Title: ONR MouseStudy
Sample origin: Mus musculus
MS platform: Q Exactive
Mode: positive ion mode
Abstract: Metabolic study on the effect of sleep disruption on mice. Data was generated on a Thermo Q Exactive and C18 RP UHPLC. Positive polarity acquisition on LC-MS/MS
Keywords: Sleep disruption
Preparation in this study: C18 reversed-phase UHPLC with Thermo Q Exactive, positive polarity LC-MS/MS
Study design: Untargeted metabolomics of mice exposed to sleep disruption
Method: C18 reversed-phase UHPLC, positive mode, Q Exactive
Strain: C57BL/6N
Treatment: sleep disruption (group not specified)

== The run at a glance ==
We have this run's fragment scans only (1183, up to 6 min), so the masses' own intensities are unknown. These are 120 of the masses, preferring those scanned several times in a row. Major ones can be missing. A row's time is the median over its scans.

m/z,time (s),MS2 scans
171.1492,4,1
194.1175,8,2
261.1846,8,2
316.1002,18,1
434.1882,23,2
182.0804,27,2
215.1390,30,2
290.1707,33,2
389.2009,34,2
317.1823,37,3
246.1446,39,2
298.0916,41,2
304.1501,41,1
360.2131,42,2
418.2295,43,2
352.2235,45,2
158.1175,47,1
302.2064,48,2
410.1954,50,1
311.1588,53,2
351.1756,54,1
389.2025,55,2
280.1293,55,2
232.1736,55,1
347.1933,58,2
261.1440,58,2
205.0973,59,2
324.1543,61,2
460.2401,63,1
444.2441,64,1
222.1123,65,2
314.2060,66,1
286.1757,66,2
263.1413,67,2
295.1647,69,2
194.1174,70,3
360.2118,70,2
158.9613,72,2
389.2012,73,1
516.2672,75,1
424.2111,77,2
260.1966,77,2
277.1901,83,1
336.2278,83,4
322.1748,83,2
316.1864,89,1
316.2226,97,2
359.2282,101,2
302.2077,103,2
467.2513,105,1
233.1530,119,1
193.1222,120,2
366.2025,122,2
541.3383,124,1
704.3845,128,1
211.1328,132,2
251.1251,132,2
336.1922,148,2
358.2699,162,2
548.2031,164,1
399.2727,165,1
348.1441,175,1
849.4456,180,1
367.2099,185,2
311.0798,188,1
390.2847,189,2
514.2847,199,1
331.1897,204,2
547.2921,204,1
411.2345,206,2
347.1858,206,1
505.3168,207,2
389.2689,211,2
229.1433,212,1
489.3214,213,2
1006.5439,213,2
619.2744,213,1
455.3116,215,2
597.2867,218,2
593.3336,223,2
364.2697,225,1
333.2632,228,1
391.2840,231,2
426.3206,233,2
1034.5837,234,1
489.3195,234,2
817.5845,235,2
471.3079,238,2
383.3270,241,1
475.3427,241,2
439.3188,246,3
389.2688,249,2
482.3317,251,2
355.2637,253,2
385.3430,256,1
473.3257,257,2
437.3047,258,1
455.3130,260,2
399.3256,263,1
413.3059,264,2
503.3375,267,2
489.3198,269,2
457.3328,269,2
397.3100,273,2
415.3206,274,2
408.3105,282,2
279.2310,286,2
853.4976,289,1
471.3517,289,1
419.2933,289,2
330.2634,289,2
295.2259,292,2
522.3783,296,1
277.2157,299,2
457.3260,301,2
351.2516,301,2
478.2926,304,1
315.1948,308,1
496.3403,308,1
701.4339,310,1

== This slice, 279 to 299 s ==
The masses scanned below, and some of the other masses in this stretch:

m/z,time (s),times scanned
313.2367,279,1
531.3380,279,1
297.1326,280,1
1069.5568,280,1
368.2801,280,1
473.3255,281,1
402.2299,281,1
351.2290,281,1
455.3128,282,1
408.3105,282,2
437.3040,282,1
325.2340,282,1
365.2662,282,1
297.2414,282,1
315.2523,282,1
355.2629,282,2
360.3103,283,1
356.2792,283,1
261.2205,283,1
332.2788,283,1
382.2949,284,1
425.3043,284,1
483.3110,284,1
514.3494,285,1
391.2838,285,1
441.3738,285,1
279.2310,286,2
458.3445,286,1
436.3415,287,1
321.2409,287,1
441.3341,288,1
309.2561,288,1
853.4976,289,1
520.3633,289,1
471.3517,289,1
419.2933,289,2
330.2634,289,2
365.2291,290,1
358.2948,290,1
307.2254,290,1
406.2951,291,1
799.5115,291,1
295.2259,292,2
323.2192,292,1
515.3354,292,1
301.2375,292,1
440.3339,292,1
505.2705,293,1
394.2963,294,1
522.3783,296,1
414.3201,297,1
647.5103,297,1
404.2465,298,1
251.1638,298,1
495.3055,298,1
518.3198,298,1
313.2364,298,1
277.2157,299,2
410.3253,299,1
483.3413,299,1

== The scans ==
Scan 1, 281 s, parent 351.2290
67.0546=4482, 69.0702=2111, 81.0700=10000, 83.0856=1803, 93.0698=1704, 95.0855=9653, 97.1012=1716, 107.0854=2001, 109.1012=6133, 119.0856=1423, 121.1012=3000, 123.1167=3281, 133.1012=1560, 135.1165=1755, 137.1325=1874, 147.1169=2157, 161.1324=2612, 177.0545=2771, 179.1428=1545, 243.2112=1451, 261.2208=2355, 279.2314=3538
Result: Ion formula C24H31O2+; adduct and structure open. May be an in-source fragment.
Annotated peaks: 243.2112 = C18H27+ | 179.1428 = C12H19O+ | 161.1324 = C12H17+ | 147.1169 = C11H15+ | 137.1325 = C10H17+ | 135.1165 = C10H15+ | 133.1012 = C10H13+ | 123.1167 = C9H15+ | 121.1012 = C9H13+ | 119.0856 = C9H11+ | 109.1012 = C8H13+ | 107.0854 = C8H11+ | 97.1012 = C7H13+ | 95.0855 = C7H11+ | 93.0698 = C7H9+ | 83.0856 = C6H11+ | 81.0700 = C6H9+ | 69.0702 = C5H9+ | 67.0546 = C5H7+

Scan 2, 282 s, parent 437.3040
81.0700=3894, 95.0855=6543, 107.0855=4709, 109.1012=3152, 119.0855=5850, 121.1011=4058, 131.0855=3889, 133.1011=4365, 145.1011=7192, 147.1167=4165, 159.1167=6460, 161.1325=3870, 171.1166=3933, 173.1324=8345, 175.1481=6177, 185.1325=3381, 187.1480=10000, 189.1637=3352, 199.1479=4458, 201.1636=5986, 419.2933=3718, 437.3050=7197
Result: Ion formula C29H41O3+; adduct and structure open.
Annotated peaks: 437.3050 = precursor | 419.2933 = C29H39O2+ (H2O lost) | 201.1636 = C15H21+ | 199.1479 = C15H19+ | 189.1637 = C14H21+ | 187.1480 = C14H19+ | 185.1325 = C14H17+ | 175.1481 = C13H19+ | 173.1324 = C13H17+ | 171.1166 = C13H15+ | 161.1325 = C12H17+ | 159.1167 = C12H15+ | 147.1167 = C11H15+ | 145.1011 = C11H13+ | 133.1011 = C10H13+ | 131.0855 = C10H11+ | 121.1011 = C9H13+ | 119.0855 = C9H11+ | 109.1012 = C8H13+ | 107.0855 = C8H11+ | 95.0855 = C7H11+ | 81.0700 = C6H9+

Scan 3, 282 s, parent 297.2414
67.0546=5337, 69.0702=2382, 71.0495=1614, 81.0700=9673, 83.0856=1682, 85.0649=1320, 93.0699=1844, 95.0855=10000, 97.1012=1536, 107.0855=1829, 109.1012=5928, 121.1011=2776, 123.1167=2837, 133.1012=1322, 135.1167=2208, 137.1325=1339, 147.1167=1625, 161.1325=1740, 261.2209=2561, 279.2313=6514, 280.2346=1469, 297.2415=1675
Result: Ion formula C18H33O3+; adduct and structure open.
Annotated peaks: 297.2415 = precursor | 279.2313 = C18H31O2+ (H2O lost) | 261.2209 = C18H29O+ (2 H2O lost) | 161.1325 = C12H17+ | 147.1167 = C11H15+ | 137.1325 = C10H17+ | 135.1167 = C10H15+ | 133.1012 = C10H13+ | 123.1167 = C9H15+ | 121.1011 = C9H13+ | 109.1012 = C8H13+ | 107.0855 = C8H11+ | 97.1012 = C7H13+ | 95.0855 = C7H11+ | 93.0699 = C7H9+ | 85.0649 = C5H9O+ | 83.0856 = C6H11+ | 81.0700 = C6H9+ | 71.0495 = C4H7O+ | 69.0702 = C5H9+ | 67.0546 = C5H7+

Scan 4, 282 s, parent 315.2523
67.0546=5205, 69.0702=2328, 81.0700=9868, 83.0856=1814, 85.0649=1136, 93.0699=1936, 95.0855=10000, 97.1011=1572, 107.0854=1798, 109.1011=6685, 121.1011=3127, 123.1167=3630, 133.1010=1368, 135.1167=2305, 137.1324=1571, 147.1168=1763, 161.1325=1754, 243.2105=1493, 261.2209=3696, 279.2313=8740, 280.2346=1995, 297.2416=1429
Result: C18H35O4+; most likely C18H34O4 as [M+H]+. No structure assigned.
Annotated peaks: 297.2416 = C18H33O3+ (H2O lost) | 279.2313 = C18H31O2+ (2 H2O lost) | 261.2209 = C18H29O+ (3 H2O lost) | 243.2105 = C18H27+ | 161.1325 = C12H17+ | 147.1168 = C11H15+ | 137.1324 = C10H17+ | 135.1167 = C10H15+ | 133.1010 = C10H13+ | 123.1167 = C9H15+ | 121.1011 = C9H13+ | 109.1011 = C8H13+ | 107.0854 = C8H11+ | 97.1011 = C7H13+ | 95.0855 = C7H11+ | 93.0699 = C7H9+ | 85.0649 = C5H9O+ | 83.0856 = C6H11+ | 81.0700 = C6H9+ | 69.0702 = C5H9+ | 67.0546 = C5H7+
Chance of each structure for C18H34O4 [M+H]+: 18-hydroxy-(9,10)-epoxy-octadecanoate, O=C(O)CCCCCCCC1OC1CCCCCCCCO 10% | something else 90%

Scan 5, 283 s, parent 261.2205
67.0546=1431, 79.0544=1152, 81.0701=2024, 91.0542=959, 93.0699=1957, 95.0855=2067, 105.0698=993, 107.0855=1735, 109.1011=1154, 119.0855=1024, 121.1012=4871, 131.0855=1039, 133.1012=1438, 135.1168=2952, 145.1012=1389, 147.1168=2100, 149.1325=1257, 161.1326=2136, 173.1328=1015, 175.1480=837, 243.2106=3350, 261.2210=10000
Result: Ion formula C18H29O+; adduct and structure open.
Annotated peaks: 261.2210 = precursor | 243.2106 = C18H27+ (H2O lost) | 175.1480 = C13H19+ (C5H10O lost) | 173.1328 = C13H17+ (C5H12O lost) | 161.1326 = C12H17+ | 149.1325 = C11H17+ | 147.1168 = C11H15+ | 145.1012 = C11H13+ | 135.1168 = C10H15+ | 133.1012 = C10H13+ | 131.0855 = C10H11+ | 121.1012 = C9H13+ | 119.0855 = C9H11+ | 109.1011 = C8H13+ | 107.0855 = C8H11+ | 105.0698 = C8H9+ | 95.0855 = C7H11+ | 93.0699 = C7H9+ | 91.0542 = C7H7+ | 81.0701 = C6H9+ | 79.0544 = C6H7+ | 67.0546 = C5H7+

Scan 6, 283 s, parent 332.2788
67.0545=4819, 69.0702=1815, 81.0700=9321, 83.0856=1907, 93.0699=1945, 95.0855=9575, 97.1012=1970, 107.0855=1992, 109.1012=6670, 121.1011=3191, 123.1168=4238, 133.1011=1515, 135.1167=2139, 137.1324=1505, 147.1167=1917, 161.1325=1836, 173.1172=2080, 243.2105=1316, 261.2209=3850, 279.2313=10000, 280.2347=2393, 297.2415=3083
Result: Elutes with scan 4, and together they fit one molecule, C18H34O4, as [M+H]+ there and [M+NH4]+ here. So this ion is probably C18H38NO4+.
Annotated peaks: 297.2415 = C18H33O3+ (H2O + NH3 lost) | 279.2313 = C18H31O2+ (2 H2O + NH3 lost) | 261.2209 = C18H29O+ | 243.2105 = C18H27+ | 173.1172 = C9H17O3+ | 161.1325 = C12H17+ | 147.1167 = C11H15+ | 137.1324 = C10H17+ | 135.1167 = C10H15+ | 133.1011 = C10H13+ | 123.1168 = C9H15+ | 121.1011 = C9H13+ | 109.1012 = C8H13+ | 107.0855 = C8H11+ | 97.1012 = C7H13+ | 95.0855 = C7H11+ | 93.0699 = C7H9+ | 83.0856 = C6H11+ | 81.0700 = C6H9+ | 69.0702 = C5H9+ | 67.0545 = C5H7+

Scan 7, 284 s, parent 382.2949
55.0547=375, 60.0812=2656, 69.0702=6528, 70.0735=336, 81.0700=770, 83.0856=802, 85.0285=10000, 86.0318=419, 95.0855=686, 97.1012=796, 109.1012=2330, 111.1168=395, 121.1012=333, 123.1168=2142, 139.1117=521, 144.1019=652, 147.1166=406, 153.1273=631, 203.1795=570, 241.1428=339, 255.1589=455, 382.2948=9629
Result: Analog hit: CAR 18:2 | [M+H]+ | delta -42.0470 | -C3H6. Formula C22H39NO4, [M+H]+. Most simply C3H6 fewer (shorter chain), position undetermined. The scaffold is a hypothesis.
Annotated peaks: 382.2948 = precursor | 203.1795 = C15H23+ | 147.1166 = C11H15+ | 144.1019 = C7H14NO2+ | 123.1168 = C9H15+ | 121.1012 = C9H13+ | 111.1168 = C8H15+ | 109.1012 = C8H13+ | 97.1012 = C7H13+ | 95.0855 = C7H11+ | 85.0285 = C4H5O2+ | 83.0856 = C6H11+ | 81.0700 = C6H9+ | 69.0702 = C5H9+ | 60.0812 = C3H10N+ | 55.0547 = C4H7+

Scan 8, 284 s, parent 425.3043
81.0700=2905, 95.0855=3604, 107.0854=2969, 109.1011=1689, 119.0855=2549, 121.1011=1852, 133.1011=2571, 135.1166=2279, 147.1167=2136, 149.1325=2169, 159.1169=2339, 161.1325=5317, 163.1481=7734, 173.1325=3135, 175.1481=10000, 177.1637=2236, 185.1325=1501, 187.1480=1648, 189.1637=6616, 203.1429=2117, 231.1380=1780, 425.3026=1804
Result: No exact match. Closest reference: 3-Hydroxy-11-ursen-28,13-olide, CC1CCC23CCC4(C)C5(C)CCC6C(C)(C)C(O)CCC6(C)C5C=CC4(OC2=O)C3C1C ([M+H]+ 455.3520), shifted by -30.0470 (-C2H6). Formula C28H40O3, [M+H]+. The scaffold is a hypothesis.
Annotated peaks: 425.3026 = precursor | 189.1637 = C14H21+ | 187.1480 = C14H19+ | 185.1325 = C14H17+ | 177.1637 = C13H21+ | 175.1481 = C13H19+ | 173.1325 = C13H17+ | 163.1481 = C12H19+ | 161.1325 = C12H17+ | 159.1169 = C12H15+ | 149.1325 = C11H17+ | 147.1167 = C11H15+ | 135.1166 = C10H15+ | 133.1011 = C10H13+ | 121.1011 = C9H13+ | 119.0855 = C9H11+ | 109.1011 = C8H13+ | 107.0854 = C8H11+ | 95.0855 = C7H11+ | 81.0700 = C6H9+

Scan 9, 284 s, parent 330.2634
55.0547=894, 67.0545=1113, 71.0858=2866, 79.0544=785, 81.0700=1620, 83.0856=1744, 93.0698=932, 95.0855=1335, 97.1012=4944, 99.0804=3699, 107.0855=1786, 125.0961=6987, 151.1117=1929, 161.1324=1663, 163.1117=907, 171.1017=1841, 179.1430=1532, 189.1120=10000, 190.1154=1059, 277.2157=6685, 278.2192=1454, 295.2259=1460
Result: C18H36NO4+; most likely C18H32O4 as [M+NH4]+. No structure assigned.
Annotated peaks: 295.2259 = C18H31O3+ (H2O + NH3 lost) | 277.2157 = C18H29O2+ (2 H2O + NH3 lost) | 189.1120 = C9H17O4+ | 179.1430 = C12H19O+ | 171.1017 = C9H15O3+ | 163.1117 = C11H15O+ | 161.1324 = C12H17+ | 151.1117 = C10H15O+ | 125.0961 = C8H13O+ | 107.0855 = C8H11+ | 99.0804 = C6H11O+ | 97.1012 = C7H13+ | 95.0855 = C7H11+ | 93.0698 = C7H9+ | 83.0856 = C6H11+ | 81.0700 = C6H9+ | 79.0544 = C6H7+ | 71.0858 = C5H11+ | 67.0545 = C5H7+ | 55.0547 = C4H7+

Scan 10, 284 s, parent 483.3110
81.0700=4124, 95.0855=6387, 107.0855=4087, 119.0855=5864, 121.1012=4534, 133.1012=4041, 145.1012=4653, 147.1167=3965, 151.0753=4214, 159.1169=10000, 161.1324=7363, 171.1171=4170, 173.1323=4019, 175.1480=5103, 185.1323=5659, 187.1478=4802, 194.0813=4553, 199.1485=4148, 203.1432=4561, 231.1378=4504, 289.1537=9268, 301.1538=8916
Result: Ion formula C30H43O5+; adduct and structure open.
Annotated peaks: 231.1378 = C15H19O2+ | 203.1432 = C14H19O+ | 199.1485 = C15H19+ | 187.1478 = C14H19+ | 185.1323 = C14H17+ | 175.1480 = C13H19+ | 173.1323 = C13H17+ | 171.1171 = C13H15+ | 161.1324 = C12H17+ | 159.1169 = C12H15+ | 151.0753 = C9H11O2+ | 147.1167 = C11H15+ | 145.1012 = C11H13+ | 133.1012 = C10H13+ | 121.1012 = C9H13+ | 119.0855 = C9H11+ | 107.0855 = C8H11+ | 95.0855 = C7H11+ | 81.0700 = C6H9+

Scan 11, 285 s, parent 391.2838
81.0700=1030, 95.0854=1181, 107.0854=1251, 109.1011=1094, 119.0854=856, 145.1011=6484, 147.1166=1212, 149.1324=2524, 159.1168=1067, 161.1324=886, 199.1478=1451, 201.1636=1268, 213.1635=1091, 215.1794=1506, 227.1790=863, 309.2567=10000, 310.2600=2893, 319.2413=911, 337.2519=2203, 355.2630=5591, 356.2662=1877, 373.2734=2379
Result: [M+H]+, C24H38O4, CC(CCC(=O)O)C1CCC2C3CCC4CC(O)CCC4(C)C3CC(=O)C12C, 12-Ketolithocholic acid [level 2].
Annotated peaks: 373.2734 = C24H37O3+ (H2O lost) | 355.2630 = C24H35O2+ (2 H2O lost) | 337.2519 = C24H33O+ (3 H2O lost) | 319.2413 = C24H31+ | 309.2567 = C23H33+ | 227.1790 = C17H23+ | 215.1794 = C16H23+ | 213.1635 = C16H21+ | 201.1636 = C15H21+ | 199.1478 = C15H19+ | 161.1324 = C12H17+ | 159.1168 = C12H15+ | 149.1324 = C11H17+ | 147.1166 = C11H15+ | 145.1011 = C11H13+ | 119.0854 = C9H11+ | 109.1011 = C8H13+ | 107.0854 = C8H11+ | 95.0854 = C7H11+ | 81.0700 = C6H9+

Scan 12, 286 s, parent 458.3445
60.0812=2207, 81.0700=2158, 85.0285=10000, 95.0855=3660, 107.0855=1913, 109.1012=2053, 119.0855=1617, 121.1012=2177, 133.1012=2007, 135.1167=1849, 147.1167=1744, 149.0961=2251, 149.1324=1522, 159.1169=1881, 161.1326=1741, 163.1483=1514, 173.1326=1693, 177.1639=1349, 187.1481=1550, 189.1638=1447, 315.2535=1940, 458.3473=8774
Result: A weak lead: CAR 18:1;O2, C25H47NO6, [M+H]+.
Annotated peaks: 458.3473 = precursor | 315.2535 = C18H35O4+ | 189.1638 = C14H21+ | 187.1481 = C14H19+ | 177.1639 = C13H21+ | 173.1326 = C13H17+ | 163.1483 = C12H19+ | 161.1326 = C12H17+ | 159.1169 = C12H15+ | 149.1324 = C11H17+ | 149.0961 = C10H13O+ | 147.1167 = C11H15+ | 135.1167 = C10H15+ | 133.1012 = C10H13+ | 121.1012 = C9H13+ | 119.0855 = C9H11+ | 109.1012 = C8H13+ | 107.0855 = C8H11+ | 95.0855 = C7H11+ | 85.0285 = C4H5O2+ | 81.0700 = C6H9+ | 60.0812 = C3H10N+

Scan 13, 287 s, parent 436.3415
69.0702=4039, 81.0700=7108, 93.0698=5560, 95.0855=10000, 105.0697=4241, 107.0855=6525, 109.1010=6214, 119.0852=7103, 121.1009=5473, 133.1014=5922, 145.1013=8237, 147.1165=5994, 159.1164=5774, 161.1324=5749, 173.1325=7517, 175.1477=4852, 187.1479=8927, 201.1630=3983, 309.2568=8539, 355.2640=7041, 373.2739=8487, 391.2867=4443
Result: Ion formula C26H46NO4+; adduct and structure open.
Annotated peaks: 391.2867 = C24H39O4+ (C2H7N lost) | 373.2739 = C24H37O3+ | 355.2640 = C24H35O2+ | 309.2568 = C23H33+ | 201.1630 = C15H21+ | 187.1479 = C14H19+ | 175.1477 = C13H19+ | 173.1325 = C13H17+ | 161.1324 = C12H17+ | 159.1164 = C12H15+ | 147.1165 = C11H15+ | 145.1013 = C11H13+ | 133.1014 = C10H13+ | 121.1009 = C9H13+ | 119.0852 = C9H11+ | 109.1010 = C8H13+ | 107.0855 = C8H11+ | 105.0697 = C8H9+ | 95.0855 = C7H11+ | 93.0698 = C7H9+ | 81.0700 = C6H9+ | 69.0702 = C5H9+

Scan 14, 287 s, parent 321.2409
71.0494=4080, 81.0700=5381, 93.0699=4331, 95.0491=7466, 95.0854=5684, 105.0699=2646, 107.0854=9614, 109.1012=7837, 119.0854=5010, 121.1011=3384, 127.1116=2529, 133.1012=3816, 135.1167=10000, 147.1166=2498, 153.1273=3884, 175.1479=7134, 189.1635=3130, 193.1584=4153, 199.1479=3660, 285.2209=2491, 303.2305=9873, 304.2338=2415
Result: C20H33O3+; most likely C20H32O3 as [M+H]+. No structure assigned.
Annotated peaks: 303.2305 = C20H31O2+ (H2O lost) | 285.2209 = C20H29O+ (2 H2O lost) | 193.1584 = C13H21O+ | 189.1635 = C14H21+ | 175.1479 = C13H19+ | 153.1273 = C10H17O+ | 147.1166 = C11H15+ | 135.1167 = C10H15+ | 133.1012 = C10H13+ | 127.1116 = C8H15O+ | 121.1011 = C9H13+ | 119.0854 = C9H11+ | 109.1012 = C8H13+ | 107.0854 = C8H11+ | 105.0699 = C8H9+ | 95.0854 = C7H11+ | 95.0491 = C6H7O+ | 93.0699 = C7H9+ | 81.0700 = C6H9+ | 71.0494 = C4H7O+

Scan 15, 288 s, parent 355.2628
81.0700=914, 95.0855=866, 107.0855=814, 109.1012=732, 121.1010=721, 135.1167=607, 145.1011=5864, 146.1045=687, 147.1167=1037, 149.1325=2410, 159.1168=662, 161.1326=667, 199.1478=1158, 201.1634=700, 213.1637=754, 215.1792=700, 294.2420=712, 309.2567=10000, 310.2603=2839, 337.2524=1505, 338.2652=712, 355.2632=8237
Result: Comes out with scan 11, and the two masses fit one molecule, C24H38O4, as [M+H]+ there and [M+H-2H2O]+ here. That would make the ion C24H35O2+.
Annotated peaks: 355.2632 = precursor | 337.2524 = C24H33O+ (H2O lost) | 309.2567 = C23H33+ (CH2O2 lost) | 215.1792 = C16H23+ | 213.1637 = C16H21+ | 201.1634 = C15H21+ | 199.1478 = C15H19+ | 161.1326 = C12H17+ | 159.1168 = C12H15+ | 149.1325 = C11H17+ | 147.1167 = C11H15+ | 145.1011 = C11H13+ | 135.1167 = C10H15+ | 121.1010 = C9H13+ | 109.1012 = C8H13+ | 107.0855 = C8H11+ | 95.0855 = C7H11+ | 81.0700 = C6H9+

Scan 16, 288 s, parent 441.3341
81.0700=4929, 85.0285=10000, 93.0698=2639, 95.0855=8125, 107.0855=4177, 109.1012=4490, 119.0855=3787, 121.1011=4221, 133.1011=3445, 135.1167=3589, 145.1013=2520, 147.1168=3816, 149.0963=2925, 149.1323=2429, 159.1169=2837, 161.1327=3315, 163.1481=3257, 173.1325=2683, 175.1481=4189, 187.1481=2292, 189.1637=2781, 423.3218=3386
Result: Ion formula C29H45O3+; adduct and structure open. Class: Prenol lipids.
Annotated peaks: 189.1637 = C14H21+ | 187.1481 = C14H19+ | 175.1481 = C13H19+ | 173.1325 = C13H17+ | 163.1481 = C12H19+ | 161.1327 = C12H17+ | 159.1169 = C12H15+ | 149.1323 = C11H17+ | 149.0963 = C10H13O+ | 147.1168 = C11H15+ | 145.1013 = C11H13+ | 135.1167 = C10H15+ | 133.1011 = C10H13+ | 121.1011 = C9H13+ | 119.0855 = C9H11+ | 109.1012 = C8H13+ | 107.0855 = C8H11+ | 95.0855 = C7H11+ | 93.0698 = C7H9+ | 85.0285 = C4H5O2+ | 81.0700 = C6H9+

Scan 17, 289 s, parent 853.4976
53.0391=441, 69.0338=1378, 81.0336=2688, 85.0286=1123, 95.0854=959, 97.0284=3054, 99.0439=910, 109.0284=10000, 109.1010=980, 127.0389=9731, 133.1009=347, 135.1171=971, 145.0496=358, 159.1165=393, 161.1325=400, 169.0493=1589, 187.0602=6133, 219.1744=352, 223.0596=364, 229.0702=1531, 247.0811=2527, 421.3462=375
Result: C45H73O15+; most likely C45H72O15 as [M+H]+. No structure assigned.
Annotated peaks: 247.0811 = C10H15O7+ | 229.0702 = C10H13O6+ | 187.0602 = C8H11O5+ | 169.0493 = C8H9O4+ | 161.1325 = C12H17+ | 135.1171 = C10H15+ | 127.0389 = C6H7O3+ | 109.1010 = C8H13+ | 109.0284 = C6H5O2+ | 99.0439 = C5H7O2+ | 97.0284 = C5H5O2+ | 95.0854 = C7H11+ | 85.0286 = C4H5O2+ | 81.0336 = C5H5O+ | 69.0338 = C4H5O+ | 53.0391 = C4H5+

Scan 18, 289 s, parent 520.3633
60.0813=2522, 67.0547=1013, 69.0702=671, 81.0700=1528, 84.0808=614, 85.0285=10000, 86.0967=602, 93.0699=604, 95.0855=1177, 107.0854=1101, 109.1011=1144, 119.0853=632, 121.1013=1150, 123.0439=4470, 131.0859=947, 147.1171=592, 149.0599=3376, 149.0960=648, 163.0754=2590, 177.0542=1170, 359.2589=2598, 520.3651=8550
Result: C30H50NO6+; most likely C30H49NO6 as [M+H]+. No structure assigned.
Annotated peaks: 520.3651 = precursor | 359.2589 = C23H35O3+ | 177.0542 = C10H9O3+ | 163.0754 = C10H11O2+ | 149.0960 = C10H13O+ | 149.0599 = C9H9O2+ | 147.1171 = C11H15+ | 131.0859 = C10H11+ | 123.0439 = C7H7O2+ | 121.1013 = C9H13+ | 119.0853 = C9H11+ | 109.1011 = C8H13+ | 107.0854 = C8H11+ | 95.0855 = C7H11+ | 93.0699 = C7H9+ | 86.0967 = C5H12N+ | 85.0285 = C4H5O2+ | 84.0808 = C5H10N+ | 81.0700 = C6H9+ | 69.0702 = C5H9+ | 67.0547 = C5H7+ | 60.0813 = C3H10N+
Chance of each structure for C30H49NO6 [M+H]+: C[N+](C)(C)CC(CC(=O)[O-])OC(=O)CCCCCC=CCCCCCCCCCc1cc(O)cc(O)c1 (in silico) 18% | something else 82%

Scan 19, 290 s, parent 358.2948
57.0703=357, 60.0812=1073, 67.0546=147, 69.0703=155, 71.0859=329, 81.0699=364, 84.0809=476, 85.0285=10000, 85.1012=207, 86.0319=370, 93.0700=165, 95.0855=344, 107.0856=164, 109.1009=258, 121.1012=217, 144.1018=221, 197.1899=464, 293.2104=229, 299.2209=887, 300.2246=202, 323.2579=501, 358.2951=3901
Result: acylcarnitine; CAR 13:0; C20H39NO4; [M+H]+.
Annotated peaks: 358.2951 = precursor | 323.2579 = C20H35O3+ (H2O + NH3 lost) | 299.2209 = C17H31O4+ (C3H9N lost) | 197.1899 = C13H25O+ | 85.0285 = C4H5O2+ | 84.0809 = C5H10N+ | 60.0812 = C3H10N+

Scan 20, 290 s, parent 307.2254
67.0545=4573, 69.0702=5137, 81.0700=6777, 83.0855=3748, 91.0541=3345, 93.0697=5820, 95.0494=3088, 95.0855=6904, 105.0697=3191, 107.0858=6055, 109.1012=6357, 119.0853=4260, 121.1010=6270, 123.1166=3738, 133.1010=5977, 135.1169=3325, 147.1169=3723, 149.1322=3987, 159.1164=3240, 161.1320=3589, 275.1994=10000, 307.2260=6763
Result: Ion formula C19H31O3+; adduct and structure open.
Annotated peaks: 307.2260 = precursor | 275.1994 = C18H27O2+ (CH4O lost) | 161.1320 = C12H17+ | 159.1164 = C12H15+ | 149.1322 = C11H17+ | 147.1169 = C11H15+ | 135.1169 = C10H15+ | 133.1010 = C10H13+ | 123.1166 = C9H15+ | 121.1010 = C9H13+ | 119.0853 = C9H11+ | 109.1012 = C8H13+ | 107.0858 = C8H11+ | 105.0697 = C8H9+ | 95.0855 = C7H11+ | 95.0494 = C6H7O+ | 93.0697 = C7H9+ | 91.0541 = C7H7+ | 83.0855 = C6H11+ | 81.0700 = C6H9+ | 69.0702 = C5H9+ | 67.0545 = C5H7+

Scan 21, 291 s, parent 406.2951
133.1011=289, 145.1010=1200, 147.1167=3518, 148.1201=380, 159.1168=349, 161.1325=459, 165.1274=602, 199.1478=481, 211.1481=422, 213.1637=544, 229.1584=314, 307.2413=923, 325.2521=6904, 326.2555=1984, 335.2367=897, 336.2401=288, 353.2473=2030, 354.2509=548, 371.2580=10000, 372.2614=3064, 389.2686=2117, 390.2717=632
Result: C24H40NO4+; most likely C24H36O4 as [M+NH4]+. No structure assigned.
Annotated peaks: 389.2686 = C24H37O4+ (NH3 lost) | 371.2580 = C24H35O3+ (H2O + NH3 lost) | 353.2473 = C24H33O2+ (2 H2O + NH3 lost) | 335.2367 = C24H31O+ | 325.2521 = C23H33O+ | 307.2413 = C23H31+ | 213.1637 = C16H21+ | 211.1481 = C16H19+ | 199.1478 = C15H19+ | 165.1274 = C11H17O+ | 161.1325 = C12H17+ | 147.1167 = C11H15+ | 145.1010 = C11H13+
Chance of each structure for C24H36O4 [M+NH4]+: 3,12-Diketocholanic acid, CC(CCC(=O)O)C1CCC2C3CCC4CC(=O)CCC4(C)C3CC(=O)C12C 45% | 3,7-Diketocholanic acid, CC(CCC(=O)O)C1CCC2C3C(=O)CC4CC(=O)CCC4(C)C3CCC12C 7% | something else 48%

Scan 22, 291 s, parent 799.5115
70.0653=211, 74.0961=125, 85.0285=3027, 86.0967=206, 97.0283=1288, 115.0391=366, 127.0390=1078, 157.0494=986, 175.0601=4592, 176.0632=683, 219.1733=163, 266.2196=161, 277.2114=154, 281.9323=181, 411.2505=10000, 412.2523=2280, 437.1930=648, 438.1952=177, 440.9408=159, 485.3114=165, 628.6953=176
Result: Appears at about the same time as scan 21, and the two masses fit one molecule, C24H36O4, as [M+NH4]+ there and [2M+Na]+ here. The ion is then C48H72NaO8+.
Annotated peaks: 175.0601 = C7H11O5+ | 157.0494 = C7H9O4+ | 127.0390 = C6H7O3+ | 97.0283 = C5H5O2+ | 85.0285 = C4H5O2+

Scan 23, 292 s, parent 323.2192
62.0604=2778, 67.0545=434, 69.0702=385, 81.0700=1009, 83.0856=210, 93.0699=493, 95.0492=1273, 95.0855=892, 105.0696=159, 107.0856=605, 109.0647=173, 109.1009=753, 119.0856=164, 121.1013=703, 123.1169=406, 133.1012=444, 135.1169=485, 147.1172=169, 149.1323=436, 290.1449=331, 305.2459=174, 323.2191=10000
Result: By mass alone: 123.1169 C9H15+, 121.1013 C9H13+, 119.0856 C9H11+, 109.1009 C8H13+, 107.0856 C8H11+, 105.0696 C8H9+, 95.0855 C7H11+, 93.0699 C7H9+, 83.0856 C6H11+, 81.0700 C6H9+, 69.0702 C5H9+, 67.0545 C5H7+, 62.0604 C2H8NO+. Candidate ion formulas, none certain: C14H31N2O6+, score 0.31.

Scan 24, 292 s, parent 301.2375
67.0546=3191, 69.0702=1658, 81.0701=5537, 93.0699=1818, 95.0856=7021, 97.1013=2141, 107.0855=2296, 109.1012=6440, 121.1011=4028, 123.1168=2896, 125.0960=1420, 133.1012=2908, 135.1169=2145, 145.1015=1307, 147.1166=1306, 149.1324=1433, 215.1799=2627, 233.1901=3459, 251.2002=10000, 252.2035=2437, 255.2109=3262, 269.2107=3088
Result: C17H33O4+; most likely C17H32O4 as [M+H]+. No structure assigned. Class: Fatty Acyls.
Annotated peaks: 269.2107 = C16H29O3+ (CH4O lost) | 251.2002 = C16H27O2+ | 233.1901 = C16H25O+ | 215.1799 = C16H23+ | 149.1324 = C11H17+ | 147.1166 = C11H15+ | 145.1015 = C11H13+ | 135.1169 = C10H15+ | 133.1012 = C10H13+ | 125.0960 = C8H13O+ | 123.1168 = C9H15+ | 121.1011 = C9H13+ | 109.1012 = C8H13+ | 107.0855 = C8H11+ | 97.1013 = C7H13+ | 95.0856 = C7H11+ | 93.0699 = C7H9+ | 81.0701 = C6H9+ | 69.0702 = C5H9+ | 67.0546 = C5H7+
Chance of each structure for C17H32O4 [M+H]+: methyl 16-hydroxy-9-oxohexadecanoate, COC(=O)CCCCCCCC(=O)CCCCCCCO 49% | methyl 16-hydroxy-8-oxohexadecanoate, COC(=O)CCCCCCC(=O)CCCCCCCCO 5% | something else 46%

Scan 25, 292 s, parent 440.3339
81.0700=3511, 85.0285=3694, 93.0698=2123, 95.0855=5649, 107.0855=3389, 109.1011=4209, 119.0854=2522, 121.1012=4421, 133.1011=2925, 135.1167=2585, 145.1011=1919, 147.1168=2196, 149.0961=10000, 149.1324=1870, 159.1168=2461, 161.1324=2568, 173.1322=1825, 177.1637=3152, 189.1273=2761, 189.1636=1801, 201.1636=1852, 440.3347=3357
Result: Ion formula probably C25H46NO5+. This scan alone may not settle the call.
Annotated peaks: 440.3347 = precursor | 201.1636 = C15H21+ | 189.1636 = C14H21+ | 189.1273 = C13H17O+ | 177.1637 = C13H21+ | 173.1322 = C13H17+ | 161.1324 = C12H17+ | 159.1168 = C12H15+ | 149.1324 = C11H17+ | 149.0961 = C10H13O+ | 147.1168 = C11H15+ | 145.1011 = C11H13+ | 135.1167 = C10H15+ | 133.1011 = C10H13+ | 121.1012 = C9H13+ | 119.0854 = C9H11+ | 109.1011 = C8H13+ | 107.0855 = C8H11+ | 95.0855 = C7H11+ | 93.0698 = C7H9+ | 85.0285 = C4H5O2+ | 81.0700 = C6H9+

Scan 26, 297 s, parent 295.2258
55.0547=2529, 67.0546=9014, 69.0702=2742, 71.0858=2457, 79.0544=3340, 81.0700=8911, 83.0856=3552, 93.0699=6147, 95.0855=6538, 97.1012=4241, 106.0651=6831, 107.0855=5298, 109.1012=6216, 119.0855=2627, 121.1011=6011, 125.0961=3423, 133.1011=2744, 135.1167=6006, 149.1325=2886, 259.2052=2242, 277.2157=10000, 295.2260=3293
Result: This mass peaks at the same time as that of scan 9, and the two masses fit one molecule, C18H32O4, as [M+NH4]+ there and [M+H-H2O]+ here. That would make the ion C18H31O3+.
Annotated peaks: 295.2260 = precursor | 277.2157 = C18H29O2+ (H2O lost) | 259.2052 = C18H27O+ (2 H2O lost) | 149.1325 = C11H17+ | 135.1167 = C10H15+ | 133.1011 = C10H13+ | 125.0961 = C8H13O+ | 121.1011 = C9H13+ | 119.0855 = C9H11+ | 109.1012 = C8H13+ | 107.0855 = C8H11+ | 97.1012 = C7H13+ | 95.0855 = C7H11+ | 93.0699 = C7H9+ | 83.0856 = C6H11+ | 81.0700 = C6H9+ | 79.0544 = C6H7+ | 71.0858 = C5H11+ | 69.0702 = C5H9+ | 67.0546 = C5H7+ | 55.0547 = C4H7+

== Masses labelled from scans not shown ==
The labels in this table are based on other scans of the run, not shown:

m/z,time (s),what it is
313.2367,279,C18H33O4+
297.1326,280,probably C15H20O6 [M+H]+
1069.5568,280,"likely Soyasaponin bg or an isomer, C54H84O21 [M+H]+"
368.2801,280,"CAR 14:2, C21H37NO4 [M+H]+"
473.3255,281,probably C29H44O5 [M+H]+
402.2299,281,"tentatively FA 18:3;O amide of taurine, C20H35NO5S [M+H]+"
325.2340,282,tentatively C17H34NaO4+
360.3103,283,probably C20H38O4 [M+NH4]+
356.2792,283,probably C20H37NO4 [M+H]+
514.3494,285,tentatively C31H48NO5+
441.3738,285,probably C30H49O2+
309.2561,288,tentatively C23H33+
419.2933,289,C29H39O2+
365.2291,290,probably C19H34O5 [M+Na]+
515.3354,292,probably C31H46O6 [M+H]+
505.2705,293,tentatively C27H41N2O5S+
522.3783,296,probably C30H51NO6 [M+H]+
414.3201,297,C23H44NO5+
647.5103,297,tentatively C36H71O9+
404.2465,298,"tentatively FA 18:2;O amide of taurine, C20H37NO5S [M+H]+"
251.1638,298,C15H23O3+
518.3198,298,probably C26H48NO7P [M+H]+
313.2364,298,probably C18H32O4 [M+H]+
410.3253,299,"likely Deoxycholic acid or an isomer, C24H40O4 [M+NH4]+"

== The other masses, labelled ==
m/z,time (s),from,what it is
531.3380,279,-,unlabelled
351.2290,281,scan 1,probably C24H31O2+
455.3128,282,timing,probably [M+H-H2O]+ of the molecule that gives 473.3255 (C29H44O5)
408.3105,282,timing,probably [M+NH4]+ of the molecule that gives 391.2838 (putatively 12-Ketolithocholic acid)
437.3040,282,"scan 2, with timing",probably [M+H-2H2O]+ of the molecule that gives 473.3255 (C29H44O5)
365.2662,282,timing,probably [M+Na]+ of the molecule that gives 360.3103 (C20H38O4)
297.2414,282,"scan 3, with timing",probably [M+H-H2O]+ of the molecule that gives 315.2523 (C18H34O4)
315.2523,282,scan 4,probably C18H34O4 [M+H]+
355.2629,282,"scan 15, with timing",probably [M+H-2H2O]+ of the molecule that gives 391.2838 (putatively 12-Ketolithocholic acid)
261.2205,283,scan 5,C18H29O+
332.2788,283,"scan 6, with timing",probably [M+NH4]+ of the molecule that gives 315.2523 (C18H34O4)
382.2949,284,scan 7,probably C22H39NO4 [M+H]+
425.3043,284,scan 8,probably C28H40O3 [M+H]+
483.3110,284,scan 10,C30H43O5+
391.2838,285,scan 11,"putatively 12-Ketolithocholic acid, C24H38O4 [M+H]+"
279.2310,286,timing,probably [M+H-2H2O]+ of the molecule that gives 315.2523 (C18H34O4)
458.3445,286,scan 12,"tentatively CAR 18:1;O2, C25H47NO6 [M+H]+"
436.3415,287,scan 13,C26H46NO4+
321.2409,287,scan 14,probably C20H32O3 [M+H]+
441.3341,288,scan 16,C29H45O3+
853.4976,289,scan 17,probably C45H72O15 [M+H]+
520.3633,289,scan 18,probably C30H49NO6 [M+H]+
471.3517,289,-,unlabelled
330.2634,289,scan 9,probably C18H32O4 [M+NH4]+
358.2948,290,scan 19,"CAR 13:0, C20H39NO4 [M+H]+"
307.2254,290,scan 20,C19H31O3+
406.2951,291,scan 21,probably C24H36O4 [M+NH4]+
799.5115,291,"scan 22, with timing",probably [2M+Na]+ of the molecule that gives 406.2951 (C24H36O4)
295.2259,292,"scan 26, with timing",probably [M+H-H2O]+ of the molecule that gives 330.2634 (C18H32O4)
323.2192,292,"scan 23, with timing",probably [M+Na]+ of the molecule that gives 301.2375 (C17H32O4)
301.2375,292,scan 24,probably C17H32O4 [M+H]+
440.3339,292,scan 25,tentatively C25H46NO5+
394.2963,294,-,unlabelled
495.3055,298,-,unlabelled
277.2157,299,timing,probably [M+H-2H2O]+ of the molecule that gives 313.2364 (C18H32O4)
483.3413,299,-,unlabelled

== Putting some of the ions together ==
- At 281 s, 3 masses probably come from one molecule, C29H44O5: 473.3255 [M+H]+, 455.3128 [M+H-H2O]+ and 437.3040 [M+H-2H2O]+.
- At 282 s, 4 masses probably come from one molecule, C18H34O4: 315.2523 [M+H]+, 332.2788 [M+NH4]+, 297.2414 [M+H-H2O]+ and 279.2310 [M+H-2H2O]+.
- At 283 s, 2 masses probably come from one molecule, C20H38O4: 360.3103 [M+NH4]+ and 365.2662 [M+Na]+.
- At 285 s, 3 masses probably come from one molecule, putatively 12-Ketolithocholic acid (C24H38O4): 391.2838 [M+H]+, 408.3105 [M+NH4]+ and 355.2629 [M+H-2H2O]+.
- At 289 s, 2 masses probably come from one molecule, C18H32O4: 330.2634 [M+NH4]+ and 295.2259 [M+H-H2O]+.
- At 291 s, 2 masses probably come from one molecule, C24H36O4: 406.2951 [M+NH4]+ and 799.5115 [2M+Na]+.
- At 292 s, 2 masses probably come from one molecule, C17H32O4: 301.2375 [M+H]+ and 323.2192 [M+Na]+.
- At 298 s, 2 masses probably come from one molecule, C18H32O4: 313.2364 [M+H]+ and 277.2157 [M+H-2H2O]+.